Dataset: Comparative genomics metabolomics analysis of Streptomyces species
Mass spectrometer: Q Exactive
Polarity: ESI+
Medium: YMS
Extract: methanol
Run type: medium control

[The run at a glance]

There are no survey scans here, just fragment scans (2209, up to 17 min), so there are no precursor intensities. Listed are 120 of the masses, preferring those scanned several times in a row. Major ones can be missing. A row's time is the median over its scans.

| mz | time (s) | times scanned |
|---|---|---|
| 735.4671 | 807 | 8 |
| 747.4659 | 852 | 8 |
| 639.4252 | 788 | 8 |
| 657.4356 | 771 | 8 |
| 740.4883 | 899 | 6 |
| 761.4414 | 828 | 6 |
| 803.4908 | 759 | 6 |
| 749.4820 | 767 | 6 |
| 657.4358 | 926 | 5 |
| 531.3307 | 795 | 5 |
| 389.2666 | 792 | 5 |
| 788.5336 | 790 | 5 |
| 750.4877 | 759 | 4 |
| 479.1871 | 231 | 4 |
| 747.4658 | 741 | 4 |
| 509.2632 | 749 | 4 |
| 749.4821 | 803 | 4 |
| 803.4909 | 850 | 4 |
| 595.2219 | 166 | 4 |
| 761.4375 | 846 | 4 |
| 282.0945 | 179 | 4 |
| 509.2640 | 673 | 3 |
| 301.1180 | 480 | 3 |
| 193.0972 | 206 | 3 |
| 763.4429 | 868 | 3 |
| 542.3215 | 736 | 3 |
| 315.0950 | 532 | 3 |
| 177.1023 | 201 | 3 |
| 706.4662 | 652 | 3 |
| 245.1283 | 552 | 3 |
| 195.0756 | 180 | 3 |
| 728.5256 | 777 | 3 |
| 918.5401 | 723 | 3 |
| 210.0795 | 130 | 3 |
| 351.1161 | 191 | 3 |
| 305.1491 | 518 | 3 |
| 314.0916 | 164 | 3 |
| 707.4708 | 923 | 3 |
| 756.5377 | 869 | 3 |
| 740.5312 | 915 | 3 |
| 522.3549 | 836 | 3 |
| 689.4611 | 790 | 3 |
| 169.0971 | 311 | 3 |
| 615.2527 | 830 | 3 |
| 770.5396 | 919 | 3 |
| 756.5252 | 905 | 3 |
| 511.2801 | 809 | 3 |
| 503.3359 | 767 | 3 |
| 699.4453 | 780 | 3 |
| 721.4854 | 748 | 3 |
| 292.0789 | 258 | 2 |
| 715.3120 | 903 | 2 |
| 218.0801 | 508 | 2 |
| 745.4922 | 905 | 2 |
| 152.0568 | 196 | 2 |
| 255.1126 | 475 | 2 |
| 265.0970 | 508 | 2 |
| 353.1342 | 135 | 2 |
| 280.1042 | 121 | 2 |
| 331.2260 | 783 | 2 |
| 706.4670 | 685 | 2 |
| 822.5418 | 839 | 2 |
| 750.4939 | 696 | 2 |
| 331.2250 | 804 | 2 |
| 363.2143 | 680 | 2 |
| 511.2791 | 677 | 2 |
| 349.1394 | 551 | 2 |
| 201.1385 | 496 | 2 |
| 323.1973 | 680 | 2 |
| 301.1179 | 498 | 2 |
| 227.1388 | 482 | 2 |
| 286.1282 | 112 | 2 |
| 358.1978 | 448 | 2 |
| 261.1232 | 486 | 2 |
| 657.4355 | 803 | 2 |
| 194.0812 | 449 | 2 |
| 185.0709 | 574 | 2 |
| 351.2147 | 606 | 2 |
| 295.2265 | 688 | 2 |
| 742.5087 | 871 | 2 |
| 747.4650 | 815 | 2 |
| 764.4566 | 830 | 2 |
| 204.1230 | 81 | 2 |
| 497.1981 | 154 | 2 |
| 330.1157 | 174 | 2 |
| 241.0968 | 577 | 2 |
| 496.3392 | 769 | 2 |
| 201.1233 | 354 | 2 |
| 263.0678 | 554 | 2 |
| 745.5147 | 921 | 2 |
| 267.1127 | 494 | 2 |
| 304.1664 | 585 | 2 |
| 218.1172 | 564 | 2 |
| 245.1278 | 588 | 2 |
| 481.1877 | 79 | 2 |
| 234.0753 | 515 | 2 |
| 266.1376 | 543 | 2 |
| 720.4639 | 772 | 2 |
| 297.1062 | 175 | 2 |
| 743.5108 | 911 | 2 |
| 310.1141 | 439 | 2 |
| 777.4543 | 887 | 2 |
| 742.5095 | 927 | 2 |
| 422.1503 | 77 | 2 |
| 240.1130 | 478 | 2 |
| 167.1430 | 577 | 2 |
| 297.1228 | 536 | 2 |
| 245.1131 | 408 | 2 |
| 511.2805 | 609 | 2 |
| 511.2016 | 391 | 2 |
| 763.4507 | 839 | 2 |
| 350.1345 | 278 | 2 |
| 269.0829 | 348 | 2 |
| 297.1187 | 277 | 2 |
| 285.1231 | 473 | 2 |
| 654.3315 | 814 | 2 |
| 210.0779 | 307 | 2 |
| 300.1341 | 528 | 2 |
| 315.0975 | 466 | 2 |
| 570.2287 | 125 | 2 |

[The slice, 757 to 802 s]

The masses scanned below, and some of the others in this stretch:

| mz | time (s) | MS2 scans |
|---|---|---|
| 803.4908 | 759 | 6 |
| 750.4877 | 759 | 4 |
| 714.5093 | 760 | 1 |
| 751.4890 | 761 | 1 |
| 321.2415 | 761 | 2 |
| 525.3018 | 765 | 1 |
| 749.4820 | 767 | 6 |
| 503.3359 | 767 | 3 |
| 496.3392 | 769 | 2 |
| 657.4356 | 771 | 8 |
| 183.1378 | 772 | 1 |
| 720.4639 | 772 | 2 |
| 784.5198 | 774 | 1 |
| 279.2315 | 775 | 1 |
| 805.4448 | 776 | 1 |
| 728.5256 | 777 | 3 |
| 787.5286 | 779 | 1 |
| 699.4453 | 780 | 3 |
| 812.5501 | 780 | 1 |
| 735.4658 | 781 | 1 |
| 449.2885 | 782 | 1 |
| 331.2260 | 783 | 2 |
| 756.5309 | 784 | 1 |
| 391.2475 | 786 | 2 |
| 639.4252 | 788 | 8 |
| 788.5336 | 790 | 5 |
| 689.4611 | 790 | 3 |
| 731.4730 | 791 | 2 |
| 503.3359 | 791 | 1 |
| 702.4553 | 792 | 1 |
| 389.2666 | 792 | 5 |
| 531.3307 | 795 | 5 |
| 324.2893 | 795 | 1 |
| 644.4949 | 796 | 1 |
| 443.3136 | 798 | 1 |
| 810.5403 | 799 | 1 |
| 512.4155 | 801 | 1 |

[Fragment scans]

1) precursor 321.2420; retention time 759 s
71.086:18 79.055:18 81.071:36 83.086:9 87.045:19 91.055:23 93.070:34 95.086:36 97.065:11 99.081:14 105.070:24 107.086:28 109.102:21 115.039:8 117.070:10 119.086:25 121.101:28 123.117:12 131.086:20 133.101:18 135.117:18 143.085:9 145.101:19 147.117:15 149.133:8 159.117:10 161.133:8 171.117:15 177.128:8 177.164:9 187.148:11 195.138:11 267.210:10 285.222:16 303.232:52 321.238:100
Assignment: Mass differences fit H2O to 303.232, 2 H2O to 285.222, 3 H2O to 267.210. By mass alone: 161.133 C12H17+, 159.117 C12H15+, 149.133 C11H17+, 147.117 C11H15+, 145.101 C11H13+, 135.117 C10H15+, 133.101 C10H13+, 131.086 C10H11+, 123.117 C9H15+, 121.101 C9H13+, 119.086 C9H11+, 117.070 C9H9+, 115.039 C5H7O3+, 109.102 C8H13+, 107.086 C8H11+, 105.070 C8H9+, 99.081 C6H11O+, 97.065 C6H9O+, 95.086 C7H11+, 93.070 C7H9+, 91.055 C7H7+, 87.045 C4H7O2+, 83.086 C6H11+. Possible markers: 91.055 (benzyl or tropylium). No confident formula. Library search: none.

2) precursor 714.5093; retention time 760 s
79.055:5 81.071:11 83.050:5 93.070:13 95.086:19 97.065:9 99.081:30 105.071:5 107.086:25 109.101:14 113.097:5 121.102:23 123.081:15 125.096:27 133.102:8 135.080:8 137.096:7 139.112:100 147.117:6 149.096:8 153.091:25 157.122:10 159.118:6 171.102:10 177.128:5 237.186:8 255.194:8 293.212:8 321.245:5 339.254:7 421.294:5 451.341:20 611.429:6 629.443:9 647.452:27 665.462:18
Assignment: By mass alone: 171.102 C9H15O3+, 153.091 C9H13O2+, 149.096 C10H13O+, 147.117 C11H15+, 139.112 C9H15O+, 137.096 C9H13O+, 133.102 C10H13+, 125.096 C8H13O+, 123.081 C8H11O+, 121.102 C9H13+, 109.101 C8H13+, 107.086 C8H11+, 99.081 C6H11O+, 97.065 C6H9O+, 95.086 C7H11+, 93.070 C7H9+. No confident formula. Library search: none.

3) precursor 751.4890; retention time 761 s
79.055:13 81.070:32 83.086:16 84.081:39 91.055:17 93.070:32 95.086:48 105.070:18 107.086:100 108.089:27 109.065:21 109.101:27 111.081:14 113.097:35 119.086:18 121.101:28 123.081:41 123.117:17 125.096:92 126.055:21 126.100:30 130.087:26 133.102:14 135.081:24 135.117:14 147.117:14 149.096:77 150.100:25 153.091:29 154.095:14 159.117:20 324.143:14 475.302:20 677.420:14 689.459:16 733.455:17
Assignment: By mass alone: 159.117 C12H15+, 149.096 C10H13O+, 147.117 C11H15+, 135.117 C10H15+, 135.081 C9H11O+, 133.102 C10H13+, 130.087 C6H12NO2+, 126.055 C6H8NO2+, 125.096 C8H13O+, 123.117 C9H15+, 123.081 C8H11O+, 121.101 C9H13+, 119.086 C9H11+, 113.097 C7H13O+, 109.101 C8H13+, 109.065 C7H9O+, 107.086 C8H11+, 105.070 C8H9+, 95.086 C7H11+, 93.070 C7H9+, 91.055 C7H7+, 84.081 C5H10N+, 81.070 C6H9+. Possible markers: 91.055 (benzyl or tropylium), 84.081 (lysine or pipecolate immonium). Tentative formulas, best first: C44H67N2O8+, score 0.19. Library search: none.

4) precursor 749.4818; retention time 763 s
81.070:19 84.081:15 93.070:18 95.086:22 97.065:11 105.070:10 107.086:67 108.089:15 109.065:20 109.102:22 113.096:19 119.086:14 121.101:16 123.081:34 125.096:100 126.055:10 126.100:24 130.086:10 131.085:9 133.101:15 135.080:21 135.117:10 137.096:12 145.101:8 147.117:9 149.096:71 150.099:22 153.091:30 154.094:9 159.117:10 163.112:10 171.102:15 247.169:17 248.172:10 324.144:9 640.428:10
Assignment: By mass alone: 171.102 C9H15O3+, 163.112 C11H15O+, 149.096 C10H13O+, 147.117 C11H15+, 145.101 C11H13+, 137.096 C9H13O+, 135.117 C10H15+, 135.080 C9H11O+, 133.101 C10H13+, 131.085 C10H11+, 130.086 C6H12NO2+, 126.055 C6H8NO2+, 125.096 C8H13O+, 123.081 C8H11O+, 121.101 C9H13+, 119.086 C9H11+, 113.096 C7H13O+, 109.102 C8H13+, 109.065 C7H9O+, 107.086 C8H11+, 105.070 C8H9+, 95.086 C7H11+, 93.070 C7H9+, 84.081 C5H10N+, 81.070 C6H9+. Possible markers: 84.081 (lysine or pipecolate immonium). No confident formula. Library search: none.

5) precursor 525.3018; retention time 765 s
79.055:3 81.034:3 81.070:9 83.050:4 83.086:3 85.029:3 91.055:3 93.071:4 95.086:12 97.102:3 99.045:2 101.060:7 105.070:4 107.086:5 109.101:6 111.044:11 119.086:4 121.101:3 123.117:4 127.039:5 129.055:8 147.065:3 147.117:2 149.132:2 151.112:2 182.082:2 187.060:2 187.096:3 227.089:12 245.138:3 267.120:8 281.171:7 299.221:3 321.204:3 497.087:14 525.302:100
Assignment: By mass alone: 151.112 C10H15O+, 149.132 C11H17+, 147.065 C6H11O4+, 129.055 C6H9O3+, 127.039 C6H7O3+, 123.117 C9H15+, 121.101 C9H13+, 119.086 C9H11+, 111.044 C6H7O2+, 109.101 C8H13+, 107.086 C8H11+, 105.070 C8H9+, 101.060 C5H9O2+, 97.102 C7H13+, 95.086 C7H11+, 91.055 C7H7+, 81.070 C6H9+, 79.055 C6H7+. Possible markers: 91.055 (benzyl or tropylium). No confident formula. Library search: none.

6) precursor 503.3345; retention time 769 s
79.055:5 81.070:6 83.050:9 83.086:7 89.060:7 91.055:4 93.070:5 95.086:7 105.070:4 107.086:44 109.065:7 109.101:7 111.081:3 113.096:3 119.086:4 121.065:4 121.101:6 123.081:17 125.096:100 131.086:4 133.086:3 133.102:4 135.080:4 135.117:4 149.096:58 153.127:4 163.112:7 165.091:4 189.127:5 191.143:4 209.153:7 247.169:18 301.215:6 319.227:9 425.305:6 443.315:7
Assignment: Best ion formula, uncertain: C30H47O6+. A better scan would help confirm this. Estimated probability 0.65.
Peak formulas, by exact mass:
  m/z 79.055 C6H7+
  m/z 81.070 C6H9+
  m/z 83.050 C5H7O+
  m/z 83.086 C6H11+
  m/z 91.055 C7H7+
  m/z 93.070 C7H9+
  m/z 95.086 C7H11+
  m/z 105.070 C8H9+
  m/z 107.086 C8H11+
  m/z 109.065 C7H9O+
  m/z 109.101 C8H13+
  m/z 121.101 C9H13+
  m/z 123.081 C8H11O+
  m/z 125.096 C8H13O+
  m/z 131.086 C10H11+
  m/z 135.080 C9H11O+
  m/z 149.096 C10H13O+
  m/z 163.112 C11H15O+
  m/z 189.127 C13H17O+
  m/z 191.143 C13H19O+
  m/z 209.153 C13H21O2+
  m/z 247.169 C16H23O2+
  m/z 319.227 C20H31O3+
  m/z 425.305 C28H41O3+ loss of C2H6O3
  m/z 443.315 C28H43O4+ loss of C2H4O2

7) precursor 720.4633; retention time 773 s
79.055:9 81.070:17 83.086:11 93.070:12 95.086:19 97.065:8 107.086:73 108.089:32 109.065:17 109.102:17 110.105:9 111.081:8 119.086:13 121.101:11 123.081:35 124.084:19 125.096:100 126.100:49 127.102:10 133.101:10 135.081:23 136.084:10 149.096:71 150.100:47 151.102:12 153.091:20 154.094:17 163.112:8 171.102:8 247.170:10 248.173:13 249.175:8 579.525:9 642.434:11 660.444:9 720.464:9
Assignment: By mass alone: 171.102 C9H15O3+, 163.112 C11H15O+, 149.096 C10H13O+, 135.081 C9H11O+, 133.101 C10H13+, 125.096 C8H13O+, 123.081 C8H11O+, 121.101 C9H13+, 119.086 C9H11+, 111.081 C7H11O+, 109.102 C8H13+, 109.065 C7H9O+, 107.086 C8H11+, 97.065 C6H9O+, 95.086 C7H11+, 93.070 C7H9+, 81.070 C6H9+. No confident formula. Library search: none.

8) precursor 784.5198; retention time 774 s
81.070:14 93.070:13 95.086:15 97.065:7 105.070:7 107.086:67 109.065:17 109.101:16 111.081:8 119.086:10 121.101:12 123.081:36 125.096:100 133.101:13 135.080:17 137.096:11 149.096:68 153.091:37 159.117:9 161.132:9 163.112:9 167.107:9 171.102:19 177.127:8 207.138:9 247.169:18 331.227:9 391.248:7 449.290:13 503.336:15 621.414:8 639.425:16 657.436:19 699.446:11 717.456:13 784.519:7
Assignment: Tentatively COC1CC(CC2CCC(C)C(C(C)C(=O)O)O2)OC2(OC(C)(C3CCC(C)(C4OC(C5OC(O)(COC(C)=O)C(C)CC5C)CC4C)O3)CC2C)C1C or a related isomer (C42H70O12, [M+NH4]+). Estimated probability 0.52.
Candidates for C42H70O12 [M+NH4]+, with the chance of each:
  39% COC1CC(CC2CCC(C)C(C(C)C(=O)O)O2)OC2(OC(C)(C3CCC(C)(C4OC(C5OC(O)(COC(C)=O)C(C)CC5C)CC4C)O3)CC2C)C1C
  61% other
Peak formulas, by exact mass:
  m/z 81.070 C6H9+
  m/z 93.070 C7H9+
  m/z 95.086 C7H11+
  m/z 97.065 C6H9O+
  m/z 105.070 C8H9+
  m/z 107.086 C8H11+
  m/z 109.065 C7H9O+
  m/z 109.101 C8H13+
  m/z 111.081 C7H11O+
  m/z 119.086 C9H11+
  m/z 121.101 C9H13+
  m/z 123.081 C8H11O+
  m/z 125.096 C8H13O+
  m/z 133.101 C10H13+
  m/z 135.080 C9H11O+
  m/z 137.096 C9H13O+
  m/z 149.096 C10H13O+
  m/z 153.091 C9H13O2+
  m/z 159.117 C12H15+
  m/z 161.132 C12H17+
  m/z 163.112 C11H15O+
  m/z 167.107 C10H15O2+
  m/z 171.102 C9H15O3+
  m/z 177.127 C12H17O+
  m/z 207.138 C13H19O2+
  m/z 247.169 C16H23O2+
  m/z 331.227 C21H31O3+
  m/z 391.248 C23H35O5+
  m/z 449.290 C26H41O6+
  m/z 503.336 C30H47O6+
  m/z 621.414 C39H57O6+
  m/z 639.425 C39H59O7+
  m/z 657.436 C39H61O8+
  m/z 699.446 C41H63O9+
  m/z 717.456 C41H65O10+
  m/z 784.519 C42H74NO12+ precursor

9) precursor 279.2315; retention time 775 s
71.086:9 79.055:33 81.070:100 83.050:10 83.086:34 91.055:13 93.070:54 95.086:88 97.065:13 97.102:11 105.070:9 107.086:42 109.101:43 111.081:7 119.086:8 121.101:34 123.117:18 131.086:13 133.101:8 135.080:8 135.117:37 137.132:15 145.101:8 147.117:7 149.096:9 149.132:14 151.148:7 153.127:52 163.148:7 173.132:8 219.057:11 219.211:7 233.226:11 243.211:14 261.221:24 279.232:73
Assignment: The ion is C18H31O2+. Estimated probability 1.00.
Peak formulas, by exact mass:
  m/z 71.086 C5H11+
  m/z 79.055 C6H7+
  m/z 81.070 C6H9+
  m/z 83.050 C5H7O+
  m/z 83.086 C6H11+
  m/z 91.055 C7H7+
  m/z 93.070 C7H9+
  m/z 95.086 C7H11+
  m/z 97.065 C6H9O+
  m/z 97.102 C7H13+
  m/z 105.070 C8H9+
  m/z 107.086 C8H11+
  m/z 109.101 C8H13+
  m/z 111.081 C7H11O+
  m/z 119.086 C9H11+
  m/z 121.101 C9H13+
  m/z 123.117 C9H15+
  m/z 131.086 C10H11+
  m/z 133.101 C10H13+
  m/z 135.080 C9H11O+
  m/z 135.117 C10H15+
  m/z 137.132 C10H17+
  m/z 145.101 C11H13+
  m/z 147.117 C11H15+
  m/z 149.096 C10H13O+
  m/z 149.132 C11H17+
  m/z 151.148 C11H19+
  m/z 153.127 C10H17O+
  m/z 163.148 C12H19+
  m/z 219.211 C16H27+ loss of C2H4O2
  m/z 233.226 C17H29+ loss of CH2O2
  m/z 243.211 C18H27+ loss of 2 H2O
  m/z 261.221 C18H29O+ loss of H2O
  m/z 279.232 C18H31O2+ precursor

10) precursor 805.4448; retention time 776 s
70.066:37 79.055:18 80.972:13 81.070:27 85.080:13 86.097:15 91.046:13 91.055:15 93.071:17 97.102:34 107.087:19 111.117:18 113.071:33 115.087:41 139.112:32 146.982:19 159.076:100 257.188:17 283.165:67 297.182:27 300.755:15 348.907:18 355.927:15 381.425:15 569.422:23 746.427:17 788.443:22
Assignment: By mass alone: 159.076 C6H11N2O3+, 139.112 C9H15O+, 113.071 C5H9N2O+, 111.117 C8H15+, 91.055 C7H7+, 81.070 C6H9+. Possible markers: 91.055 (benzyl or tropylium). No confident formula. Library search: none.

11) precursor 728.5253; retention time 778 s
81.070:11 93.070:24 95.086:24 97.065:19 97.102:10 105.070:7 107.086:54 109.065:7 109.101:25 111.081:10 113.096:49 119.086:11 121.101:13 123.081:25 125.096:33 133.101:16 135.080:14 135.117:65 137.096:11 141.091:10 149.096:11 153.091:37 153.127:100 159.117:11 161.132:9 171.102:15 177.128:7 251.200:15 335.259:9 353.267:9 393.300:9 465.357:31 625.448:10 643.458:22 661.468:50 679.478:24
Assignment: By mass alone: 171.102 C9H15O3+, 161.132 C12H17+, 159.117 C12H15+, 153.127 C10H17O+, 141.091 C8H13O2+, 137.096 C9H13O+, 135.117 C10H15+, 135.080 C9H11O+, 133.101 C10H13+, 125.096 C8H13O+, 123.081 C8H11O+, 121.101 C9H13+, 119.086 C9H11+, 113.096 C7H13O+, 111.081 C7H11O+, 109.101 C8H13+, 109.065 C7H9O+, 107.086 C8H11+, 105.070 C8H9+, 97.102 C7H13+, 97.065 C6H9O+, 95.086 C7H11+, 93.070 C7H9+, 81.070 C6H9+. Tentative formulas, best first: C47H70NO5+, score 0.32. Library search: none.

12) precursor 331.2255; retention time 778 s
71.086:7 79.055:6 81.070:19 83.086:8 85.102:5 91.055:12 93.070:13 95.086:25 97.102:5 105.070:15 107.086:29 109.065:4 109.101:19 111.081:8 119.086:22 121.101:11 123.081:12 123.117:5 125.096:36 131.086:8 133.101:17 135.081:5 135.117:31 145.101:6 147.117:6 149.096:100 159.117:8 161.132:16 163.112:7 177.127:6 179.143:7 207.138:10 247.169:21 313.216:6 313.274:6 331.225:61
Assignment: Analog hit: FA 18:4;O | [M+H-H2O]+ | delta +56.0262 | +C3H4O. Ion formula C21H31O3+. Treat the relationship as a lead only.
Peak formulas, by exact mass:
  m/z 79.055 C6H7+
  m/z 81.070 C6H9+
  m/z 83.086 C6H11+
  m/z 91.055 C7H7+
  m/z 93.070 C7H9+
  m/z 95.086 C7H11+
  m/z 97.102 C7H13+
  m/z 105.070 C8H9+
  m/z 107.086 C8H11+
  m/z 109.065 C7H9O+
  m/z 109.101 C8H13+
  m/z 111.081 C7H11O+
  m/z 119.086 C9H11+
  m/z 121.101 C9H13+
  m/z 123.081 C8H11O+
  m/z 123.117 C9H15+
  m/z 125.096 C8H13O+
  m/z 131.086 C10H11+
  m/z 133.101 C10H13+
  m/z 135.081 C9H11O+
  m/z 135.117 C10H15+
  m/z 145.101 C11H13+
  m/z 147.117 C11H15+
  m/z 149.096 C10H13O+
  m/z 159.117 C12H15+
  m/z 161.132 C12H17+
  m/z 163.112 C11H15O+
  m/z 177.127 C12H17O+
  m/z 179.143 C12H19O+
  m/z 313.216 C21H29O2+ loss of H2O
  m/z 331.225 C21H31O3+ precursor

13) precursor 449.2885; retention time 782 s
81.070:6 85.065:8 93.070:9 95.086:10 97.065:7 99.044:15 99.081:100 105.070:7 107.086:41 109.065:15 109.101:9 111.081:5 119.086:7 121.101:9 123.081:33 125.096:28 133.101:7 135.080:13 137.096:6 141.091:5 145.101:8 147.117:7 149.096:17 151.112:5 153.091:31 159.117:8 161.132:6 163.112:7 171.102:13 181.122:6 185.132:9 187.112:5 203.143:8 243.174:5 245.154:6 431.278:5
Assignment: Tentative formulas, best first: C26H41O6+, score 0.86. Assuming C26H41O6+: assigned ions: 245.154 C16H21O2+, 243.174 C17H23O+, 203.143 C14H19O+, 187.112 C13H15O+, 185.132 C14H17+, 181.122 C11H17O2+, 171.102 C9H15O3+, 163.112 C11H15O+, 161.132 C12H17+, 159.117 C12H15+, 153.091 C9H13O2+, 151.112 C10H15O+, 149.096 C10H13O+, 147.117 C11H15+, 145.101 C11H13+, 141.091 C8H13O2+, 137.096 C9H13O+, 135.080 C9H11O+, 133.101 C10H13+, 125.096 C8H13O+, 123.081 C8H11O+, 121.101 C9H13+, 119.086 C9H11+, 111.081 C7H11O+, 109.101 C8H13+, 109.065 C7H9O+, 107.086 C8H11+, 105.070 C8H9+, 99.081 C6H11O+, 99.044 C5H7O2+, 97.065 C6H9O+, 95.086 C7H11+, 93.070 C7H9+, 85.065 C5H9O+, 81.070 C6H9+. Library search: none. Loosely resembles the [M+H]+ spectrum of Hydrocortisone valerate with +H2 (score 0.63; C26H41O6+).

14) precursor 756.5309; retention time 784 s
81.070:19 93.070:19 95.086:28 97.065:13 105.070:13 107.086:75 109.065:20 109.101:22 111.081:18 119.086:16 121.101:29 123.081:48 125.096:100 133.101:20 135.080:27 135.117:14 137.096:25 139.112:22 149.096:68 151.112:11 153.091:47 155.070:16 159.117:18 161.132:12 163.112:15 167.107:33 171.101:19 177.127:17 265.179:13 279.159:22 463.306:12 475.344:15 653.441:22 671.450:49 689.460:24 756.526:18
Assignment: By mass alone: 171.101 C9H15O3+, 163.112 C11H15O+, 161.132 C12H17+, 159.117 C12H15+, 155.070 C8H11O3+, 151.112 C10H15O+, 149.096 C10H13O+, 139.112 C9H15O+, 137.096 C9H13O+, 135.117 C10H15+, 135.080 C9H11O+, 133.101 C10H13+, 125.096 C8H13O+, 123.081 C8H11O+, 121.101 C9H13+, 119.086 C9H11+, 111.081 C7H11O+, 109.101 C8H13+, 109.065 C7H9O+, 107.086 C8H11+, 105.070 C8H9+, 97.065 C6H9O+, 95.086 C7H11+, 93.070 C7H9+, 81.070 C6H9+. Tentative formulas, best first: C45H75NO6P+, score 0.19. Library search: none.

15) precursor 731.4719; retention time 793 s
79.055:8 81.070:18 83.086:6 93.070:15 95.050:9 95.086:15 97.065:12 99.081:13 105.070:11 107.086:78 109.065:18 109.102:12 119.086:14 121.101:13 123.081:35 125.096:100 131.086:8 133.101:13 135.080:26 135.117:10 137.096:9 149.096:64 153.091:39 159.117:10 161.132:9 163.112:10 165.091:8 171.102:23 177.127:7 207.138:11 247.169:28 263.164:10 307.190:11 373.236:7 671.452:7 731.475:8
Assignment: The ion is C42H67O10+. Estimated probability 0.95.
Peak formulas, by exact mass:
  m/z 79.055 C6H7+
  m/z 81.070 C6H9+
  m/z 83.086 C6H11+
  m/z 93.070 C7H9+
  m/z 95.050 C6H7O+
  m/z 95.086 C7H11+
  m/z 97.065 C6H9O+
  m/z 99.081 C6H11O+
  m/z 105.070 C8H9+
  m/z 107.086 C8H11+
  m/z 109.065 C7H9O+
  m/z 109.102 C8H13+
  m/z 119.086 C9H11+
  m/z 121.101 C9H13+
  m/z 123.081 C8H11O+
  m/z 125.096 C8H13O+
  m/z 131.086 C10H11+
  m/z 133.101 C10H13+
  m/z 135.080 C9H11O+
  m/z 135.117 C10H15+
  m/z 137.096 C9H13O+
  m/z 149.096 C10H13O+
  m/z 153.091 C9H13O2+
  m/z 159.117 C12H15+
  m/z 161.132 C12H17+
  m/z 163.112 C11H15O+
  m/z 165.091 C10H13O2+
  m/z 171.102 C9H15O3+
  m/z 177.127 C12H17O+
  m/z 207.138 C13H19O2+
  m/z 247.169 C16H23O2+
  m/z 263.164 C16H23O3+
  m/z 671.452 C40H63O8+ loss of C2H4O2
  m/z 731.475 C42H67O10+ precursor

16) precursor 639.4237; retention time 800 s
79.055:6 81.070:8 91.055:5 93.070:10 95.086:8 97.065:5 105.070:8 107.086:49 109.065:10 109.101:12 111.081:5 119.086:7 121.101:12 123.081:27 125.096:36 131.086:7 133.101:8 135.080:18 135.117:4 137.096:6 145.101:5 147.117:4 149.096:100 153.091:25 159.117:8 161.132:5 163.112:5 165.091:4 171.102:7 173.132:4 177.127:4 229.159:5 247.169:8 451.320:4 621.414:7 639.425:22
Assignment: Best ion formula, uncertain: C39H59O7+. This ion alone may not settle the call. Estimated probability 0.56.
Peak formulas, by exact mass:
  m/z 79.055 C6H7+
  m/z 81.070 C6H9+
  m/z 91.055 C7H7+
  m/z 93.070 C7H9+
  m/z 95.086 C7H11+
  m/z 97.065 C6H9O+
  m/z 105.070 C8H9+
  m/z 107.086 C8H11+
  m/z 109.065 C7H9O+
  m/z 109.101 C8H13+
  m/z 111.081 C7H11O+
  m/z 119.086 C9H11+
  m/z 121.101 C9H13+
  m/z 123.081 C8H11O+
  m/z 125.096 C8H13O+
  m/z 131.086 C10H11+
  m/z 133.101 C10H13+
  m/z 135.080 C9H11O+
  m/z 137.096 C9H13O+
  m/z 145.101 C11H13+
  m/z 149.096 C10H13O+
  m/z 153.091 C9H13O2+
  m/z 159.117 C12H15+
  m/z 161.132 C12H17+
  m/z 163.112 C11H15O+
  m/z 165.091 C10H13O2+
  m/z 171.102 C9H15O3+
  m/z 173.132 C13H17+
  m/z 177.127 C12H17O+
  m/z 229.159 C16H21O+
  m/z 247.169 C16H23O2+
  m/z 621.414 C39H57O6+ loss of H2O
  m/z 639.425 C39H59O7+ precursor

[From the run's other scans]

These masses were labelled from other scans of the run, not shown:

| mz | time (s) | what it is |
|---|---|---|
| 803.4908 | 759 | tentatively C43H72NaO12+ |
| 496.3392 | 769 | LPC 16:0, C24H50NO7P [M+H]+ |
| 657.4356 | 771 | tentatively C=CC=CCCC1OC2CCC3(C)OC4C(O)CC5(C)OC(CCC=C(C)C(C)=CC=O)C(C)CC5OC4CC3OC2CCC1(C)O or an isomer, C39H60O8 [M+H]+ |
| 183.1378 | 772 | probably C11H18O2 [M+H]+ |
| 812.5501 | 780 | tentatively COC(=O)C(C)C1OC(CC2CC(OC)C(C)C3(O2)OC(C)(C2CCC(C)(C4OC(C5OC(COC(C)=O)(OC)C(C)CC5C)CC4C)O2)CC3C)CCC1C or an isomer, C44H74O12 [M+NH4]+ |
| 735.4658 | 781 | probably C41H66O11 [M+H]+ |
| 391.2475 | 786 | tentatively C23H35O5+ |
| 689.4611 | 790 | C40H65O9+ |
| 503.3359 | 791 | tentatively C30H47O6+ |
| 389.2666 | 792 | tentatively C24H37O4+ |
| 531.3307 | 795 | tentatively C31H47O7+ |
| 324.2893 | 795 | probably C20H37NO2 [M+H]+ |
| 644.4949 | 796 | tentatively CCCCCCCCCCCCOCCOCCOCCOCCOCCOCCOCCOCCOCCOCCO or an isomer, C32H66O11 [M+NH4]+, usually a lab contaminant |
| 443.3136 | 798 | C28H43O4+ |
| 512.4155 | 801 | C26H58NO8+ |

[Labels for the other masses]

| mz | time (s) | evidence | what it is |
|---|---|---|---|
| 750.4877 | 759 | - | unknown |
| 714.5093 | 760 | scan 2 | unknown |
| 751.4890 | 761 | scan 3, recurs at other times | unknown (perhaps background, or a peak's tail) |
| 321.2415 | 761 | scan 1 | unknown |
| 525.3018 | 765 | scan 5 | unknown |
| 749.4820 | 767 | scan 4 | unknown |
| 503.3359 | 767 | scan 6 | tentatively C30H47O6+ |
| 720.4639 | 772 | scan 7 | unknown |
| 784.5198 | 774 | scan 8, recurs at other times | tentatively COC1CC(CC2CCC(C)C(C(C)C(=O)O)O2)OC2(OC(C)(C3CCC(C)(C4OC(C5OC(O)(COC(C)=O)C(C)CC5C)CC4C)O3)CC2C)C1C or an isomer, C42H70O12 [M+NH4]+ (perhaps background, or a peak's tail) |
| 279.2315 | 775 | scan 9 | C18H31O2+ |
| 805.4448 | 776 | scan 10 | unknown |
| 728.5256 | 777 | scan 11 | unknown |
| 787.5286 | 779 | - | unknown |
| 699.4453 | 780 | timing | probably [M+H-2H2O]+ of the molecule that gives 735.4658 (C41H66O11) |
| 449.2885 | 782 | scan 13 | unknown |
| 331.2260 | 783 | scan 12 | C21H31O3+ |
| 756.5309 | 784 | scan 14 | unknown |
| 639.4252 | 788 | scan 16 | tentatively C39H59O7+ |
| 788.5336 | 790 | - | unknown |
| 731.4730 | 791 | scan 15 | C42H67O10+ |
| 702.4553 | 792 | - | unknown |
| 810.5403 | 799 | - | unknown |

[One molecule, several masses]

- At 781 s, 2 masses probably come from one molecule, C41H66O11: 735.4658 [M+H]+ and 699.4453 [M+H-2H2O]+.